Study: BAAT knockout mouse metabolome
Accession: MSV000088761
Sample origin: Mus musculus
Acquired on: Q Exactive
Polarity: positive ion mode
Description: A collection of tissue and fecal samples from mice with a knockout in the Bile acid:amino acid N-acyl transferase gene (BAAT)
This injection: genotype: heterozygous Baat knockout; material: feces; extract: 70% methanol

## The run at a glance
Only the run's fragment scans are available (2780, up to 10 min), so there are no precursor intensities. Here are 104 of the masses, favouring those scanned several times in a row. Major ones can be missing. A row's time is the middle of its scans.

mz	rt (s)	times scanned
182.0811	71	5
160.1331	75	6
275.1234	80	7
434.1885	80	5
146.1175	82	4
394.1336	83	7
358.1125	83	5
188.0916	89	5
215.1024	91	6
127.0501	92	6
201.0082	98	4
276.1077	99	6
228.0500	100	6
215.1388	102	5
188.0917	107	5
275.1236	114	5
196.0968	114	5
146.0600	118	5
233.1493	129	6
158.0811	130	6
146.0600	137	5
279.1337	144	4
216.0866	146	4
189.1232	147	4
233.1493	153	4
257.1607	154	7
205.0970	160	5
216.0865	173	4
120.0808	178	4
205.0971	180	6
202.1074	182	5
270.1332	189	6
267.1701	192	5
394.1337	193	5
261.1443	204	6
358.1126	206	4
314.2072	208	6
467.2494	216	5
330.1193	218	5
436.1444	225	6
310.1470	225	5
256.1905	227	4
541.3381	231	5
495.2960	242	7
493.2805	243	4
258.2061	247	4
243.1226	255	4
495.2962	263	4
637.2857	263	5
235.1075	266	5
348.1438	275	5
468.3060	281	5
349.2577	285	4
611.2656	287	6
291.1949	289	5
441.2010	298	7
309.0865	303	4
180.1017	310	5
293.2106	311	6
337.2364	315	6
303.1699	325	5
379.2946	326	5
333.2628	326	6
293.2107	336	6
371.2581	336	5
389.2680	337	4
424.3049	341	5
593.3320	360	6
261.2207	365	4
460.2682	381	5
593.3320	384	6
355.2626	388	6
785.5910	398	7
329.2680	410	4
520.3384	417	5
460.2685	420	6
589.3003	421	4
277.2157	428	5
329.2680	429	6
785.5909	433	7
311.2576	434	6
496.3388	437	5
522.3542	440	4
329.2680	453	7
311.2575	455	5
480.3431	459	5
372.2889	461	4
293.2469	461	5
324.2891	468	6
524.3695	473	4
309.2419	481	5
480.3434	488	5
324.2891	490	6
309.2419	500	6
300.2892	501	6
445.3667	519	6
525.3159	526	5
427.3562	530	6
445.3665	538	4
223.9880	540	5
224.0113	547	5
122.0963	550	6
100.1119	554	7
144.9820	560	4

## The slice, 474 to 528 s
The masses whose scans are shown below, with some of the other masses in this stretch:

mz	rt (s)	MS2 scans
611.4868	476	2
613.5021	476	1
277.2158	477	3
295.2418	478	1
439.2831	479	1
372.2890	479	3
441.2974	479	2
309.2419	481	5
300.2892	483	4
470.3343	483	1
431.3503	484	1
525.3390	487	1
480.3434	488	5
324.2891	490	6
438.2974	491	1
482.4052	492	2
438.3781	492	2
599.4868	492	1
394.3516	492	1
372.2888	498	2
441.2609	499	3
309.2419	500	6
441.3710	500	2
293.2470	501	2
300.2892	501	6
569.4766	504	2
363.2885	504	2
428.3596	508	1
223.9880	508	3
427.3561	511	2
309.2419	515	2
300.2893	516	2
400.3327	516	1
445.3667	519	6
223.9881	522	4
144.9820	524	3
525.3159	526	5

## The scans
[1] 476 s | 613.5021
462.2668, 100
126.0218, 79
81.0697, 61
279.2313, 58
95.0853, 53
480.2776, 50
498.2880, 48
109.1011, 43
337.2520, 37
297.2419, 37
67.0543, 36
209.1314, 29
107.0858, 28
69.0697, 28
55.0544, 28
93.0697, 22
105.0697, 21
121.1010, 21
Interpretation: Ion formula probably C36H69O7+.
Annotated peaks:
- 337.2520 C24H33O+
- 297.2419 C18H33O3+
- 279.2313 C18H31O2+
- 209.1314 C16H17+
- 121.1010 C9H13+
- 109.1011 C8H13+
- 107.0858 C8H11+
- 105.0697 C8H9+
- 95.0853 C7H11+
- 93.0697 C7H9+
- 81.0697 C6H9+
- 69.0697 C5H9+
- 67.0543 C5H7+
- 55.0544 C4H7+

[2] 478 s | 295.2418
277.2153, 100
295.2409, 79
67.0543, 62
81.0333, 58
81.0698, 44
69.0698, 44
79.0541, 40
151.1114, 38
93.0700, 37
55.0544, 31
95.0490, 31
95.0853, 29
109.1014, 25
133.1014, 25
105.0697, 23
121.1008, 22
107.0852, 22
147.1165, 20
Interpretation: Fragments with one fitting formula: 147.1165 C11H15+, 133.1014 C10H13+, 121.1008 C9H13+, 109.1014 C8H13+, 107.0852 C8H11+, 105.0697 C8H9+, 95.0853 C7H11+, 95.0490 C6H7O+, 93.0700 C7H9+, 81.0698 C6H9+, 81.0333 C5H5O+, 79.0541 C6H7+, 69.0698 C5H9+, 67.0543 C5H7+, 55.0544 C4H7+. No confident formula. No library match.

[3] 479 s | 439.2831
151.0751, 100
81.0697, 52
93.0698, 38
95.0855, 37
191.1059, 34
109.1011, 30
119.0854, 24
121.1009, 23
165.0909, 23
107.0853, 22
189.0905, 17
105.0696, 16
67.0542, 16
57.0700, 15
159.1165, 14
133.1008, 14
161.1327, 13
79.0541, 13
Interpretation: Ion formula probably C28H39O4+.
Annotated peaks:
- 191.1059 C12H15O2+
- 189.0905 C12H13O2+
- 165.0909 C10H13O2+
- 161.1327 C12H17+
- 159.1165 C12H15+
- 151.0751 C9H11O2+
- 133.1008 C10H13+
- 121.1009 C9H13+
- 119.0854 C9H11+
- 109.1011 C8H13+
- 107.0853 C8H11+
- 105.0696 C8H9+
- 95.0855 C7H11+
- 93.0698 C7H9+
- 81.0697 C6H9+
- 79.0541 C6H7+
- 67.0542 C5H7+
- 57.0700 C4H9+

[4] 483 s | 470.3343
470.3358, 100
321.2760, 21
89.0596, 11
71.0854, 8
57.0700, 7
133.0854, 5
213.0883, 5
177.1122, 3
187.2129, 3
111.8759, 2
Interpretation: Fragments with one fitting formula: 133.0854 C6H13O3+, 89.0596 C4H9O2+, 71.0854 C5H11+, 57.0700 C4H9+. No confident formula. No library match.

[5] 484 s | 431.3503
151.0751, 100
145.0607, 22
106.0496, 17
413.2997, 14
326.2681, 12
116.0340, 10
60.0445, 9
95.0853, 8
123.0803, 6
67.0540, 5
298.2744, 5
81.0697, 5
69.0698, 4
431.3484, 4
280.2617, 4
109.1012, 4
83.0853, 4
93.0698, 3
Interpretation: Fragments with one fitting formula: 145.0607 C5H9N2O3+, 123.0803 C8H11O+, 116.0340 C4H6NO3+, 106.0496 C3H8NO3+, 95.0853 C7H11+, 81.0697 C6H9+, 67.0540 C5H7+, 60.0445 C2H6NO+. Candidate ion formulas, none certain: C28H47O3+ 0.12. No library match.

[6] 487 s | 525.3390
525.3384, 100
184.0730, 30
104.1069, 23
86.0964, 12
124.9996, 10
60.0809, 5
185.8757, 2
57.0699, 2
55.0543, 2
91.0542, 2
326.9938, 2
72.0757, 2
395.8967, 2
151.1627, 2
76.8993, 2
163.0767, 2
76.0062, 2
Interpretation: Fragments with one fitting formula: 104.1069 C5H14NO+, 91.0542 C7H7+, 86.0964 C5H12N+, 60.0809 C3H10N+, 57.0699 C4H9+, 55.0543 C4H7+. No confident formula. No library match.

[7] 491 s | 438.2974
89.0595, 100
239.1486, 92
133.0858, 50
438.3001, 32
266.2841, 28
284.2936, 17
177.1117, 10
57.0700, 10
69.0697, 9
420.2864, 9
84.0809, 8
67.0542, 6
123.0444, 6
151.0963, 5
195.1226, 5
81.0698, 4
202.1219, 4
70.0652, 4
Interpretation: A weak lead: LPE O-16:1, C21H44NO6P, [M+H]+.
Annotated peaks:
- 438.3001 C21H45NO6P+ precursor
- 420.2864 C21H43NO5P+ (H2O lost)
- 284.2936 C18H38NO+
- 266.2841 C18H36N+
- 202.1219 C13H16NO+
- 123.0444 C7H7O2+
- 84.0809 C5H10N+
- 81.0698 C6H9+
- 69.0697 C5H9+
- 67.0542 C5H7+
- 57.0700 C4H9+

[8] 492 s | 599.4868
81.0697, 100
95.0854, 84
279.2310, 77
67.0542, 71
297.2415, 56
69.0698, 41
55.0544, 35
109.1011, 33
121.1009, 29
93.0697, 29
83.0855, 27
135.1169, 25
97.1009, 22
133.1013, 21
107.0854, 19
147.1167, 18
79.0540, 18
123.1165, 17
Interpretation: Ion formula probably C35H67O7+.
Annotated peaks:
- 297.2415 C18H33O3+
- 279.2310 C18H31O2+
- 147.1167 C11H15+
- 135.1169 C10H15+
- 133.1013 C10H13+
- 123.1165 C9H15+
- 121.1009 C9H13+
- 109.1011 C8H13+
- 107.0854 C8H11+
- 97.1009 C7H13+
- 95.0854 C7H11+
- 93.0697 C7H9+
- 83.0855 C6H11+
- 81.0697 C6H9+
- 79.0540 C6H7+
- 69.0698 C5H9+
- 67.0542 C5H7+
- 55.0544 C4H7+

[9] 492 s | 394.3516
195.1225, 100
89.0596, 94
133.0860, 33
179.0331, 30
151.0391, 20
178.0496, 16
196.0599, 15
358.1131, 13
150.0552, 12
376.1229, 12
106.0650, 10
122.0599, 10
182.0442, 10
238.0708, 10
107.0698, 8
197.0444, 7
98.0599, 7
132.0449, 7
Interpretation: Ion formula probably C21H48NO5+.
Annotated peaks:
- 195.1225 C8H19O5+
- 107.0698 C4H11O3+
Ranked candidates for C21H44O5 [M+NH4]+:
- 2-[2-[2-(2-tridecoxyethoxy)ethoxy]ethoxy]ethanol, CCCCCCCCCCCCCOCCOCCOCCOCCO: 0.39
- something else: 0.61

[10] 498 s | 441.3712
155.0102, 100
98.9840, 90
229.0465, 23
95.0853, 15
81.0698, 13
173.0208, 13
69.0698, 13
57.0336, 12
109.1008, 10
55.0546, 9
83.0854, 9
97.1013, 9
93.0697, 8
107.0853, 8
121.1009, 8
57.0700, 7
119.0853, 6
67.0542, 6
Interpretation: Composition C30H49O2+; not identified further. A better scan would help confirm this. Some main peaks are unassigned, so the spectrum may be mixed.

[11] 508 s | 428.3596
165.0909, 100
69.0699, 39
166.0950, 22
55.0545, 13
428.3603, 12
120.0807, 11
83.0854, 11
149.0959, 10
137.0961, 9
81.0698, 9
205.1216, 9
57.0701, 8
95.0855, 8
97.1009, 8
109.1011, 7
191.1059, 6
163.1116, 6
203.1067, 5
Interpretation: Fragments with one fitting formula: 163.1116 C11H15O+, 149.0959 C10H13O+, 137.0961 C9H13O+, 120.0807 C8H10N+, 109.1011 C8H13+, 97.1009 C7H13+, 95.0855 C7H11+, 83.0854 C6H11+, 81.0698 C6H9+, 69.0699 C5H9+, 57.0701 C4H9+, 55.0545 C4H7+. No confident formula. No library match.

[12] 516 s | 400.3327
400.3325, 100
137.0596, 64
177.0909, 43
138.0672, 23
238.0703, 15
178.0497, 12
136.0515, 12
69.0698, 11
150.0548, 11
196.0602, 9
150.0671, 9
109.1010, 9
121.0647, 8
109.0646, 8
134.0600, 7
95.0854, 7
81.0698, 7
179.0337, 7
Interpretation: Fragments with one fitting formula: 137.0596 C8H9O2+, 121.0647 C8H9O+, 109.1010 C8H13+, 109.0646 C7H9O+, 95.0854 C7H11+, 81.0698 C6H9+, 69.0698 C5H9+. No confident formula. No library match.

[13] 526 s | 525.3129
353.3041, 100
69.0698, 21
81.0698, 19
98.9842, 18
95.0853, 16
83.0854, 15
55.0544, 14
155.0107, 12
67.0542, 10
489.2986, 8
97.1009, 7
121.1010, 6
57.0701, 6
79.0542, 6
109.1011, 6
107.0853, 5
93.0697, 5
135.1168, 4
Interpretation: Fragments with one fitting formula: 121.1010 C9H13+, 109.1011 C8H13+, 107.0853 C8H11+, 97.1009 C7H13+, 95.0853 C7H11+, 93.0697 C7H9+, 83.0854 C6H11+, 81.0698 C6H9+, 79.0542 C6H7+, 69.0698 C5H9+, 67.0542 C5H7+, 57.0701 C4H9+, 55.0544 C4H7+. No confident formula. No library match.

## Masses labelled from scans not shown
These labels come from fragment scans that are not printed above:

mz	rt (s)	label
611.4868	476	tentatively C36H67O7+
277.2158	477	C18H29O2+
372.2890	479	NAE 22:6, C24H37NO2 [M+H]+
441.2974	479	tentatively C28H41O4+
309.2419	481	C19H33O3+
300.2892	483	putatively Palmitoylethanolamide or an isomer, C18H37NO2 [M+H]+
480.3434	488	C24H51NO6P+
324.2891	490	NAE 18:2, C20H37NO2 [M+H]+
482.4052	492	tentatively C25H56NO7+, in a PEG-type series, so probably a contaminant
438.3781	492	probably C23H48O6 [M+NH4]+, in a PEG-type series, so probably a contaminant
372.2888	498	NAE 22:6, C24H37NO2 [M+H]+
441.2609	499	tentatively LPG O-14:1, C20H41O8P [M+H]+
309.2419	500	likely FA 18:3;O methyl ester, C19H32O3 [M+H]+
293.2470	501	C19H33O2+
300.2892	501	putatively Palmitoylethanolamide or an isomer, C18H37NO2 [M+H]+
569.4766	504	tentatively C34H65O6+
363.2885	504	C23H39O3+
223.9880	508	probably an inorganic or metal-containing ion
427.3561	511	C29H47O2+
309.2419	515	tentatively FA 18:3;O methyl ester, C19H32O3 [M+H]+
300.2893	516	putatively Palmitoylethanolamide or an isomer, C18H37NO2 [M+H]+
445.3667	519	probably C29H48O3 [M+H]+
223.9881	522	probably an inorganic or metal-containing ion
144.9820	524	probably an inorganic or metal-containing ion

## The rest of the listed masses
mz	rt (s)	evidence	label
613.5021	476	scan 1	tentatively C36H69O7+
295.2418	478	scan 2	no label
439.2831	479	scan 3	tentatively C28H39O4+
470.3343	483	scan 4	no label
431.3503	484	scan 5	no label
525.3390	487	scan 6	no label
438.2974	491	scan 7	tentatively LPE O-16:1, C21H44NO6P [M+H]+
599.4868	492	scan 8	tentatively C35H67O7+
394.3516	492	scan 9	tentatively C21H48NO5+, in a PEG-type series, so probably a contaminant
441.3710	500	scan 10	probably C30H49O2+ (the spectrum may be mixed)
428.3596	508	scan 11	no label
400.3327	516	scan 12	no label
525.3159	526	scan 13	no label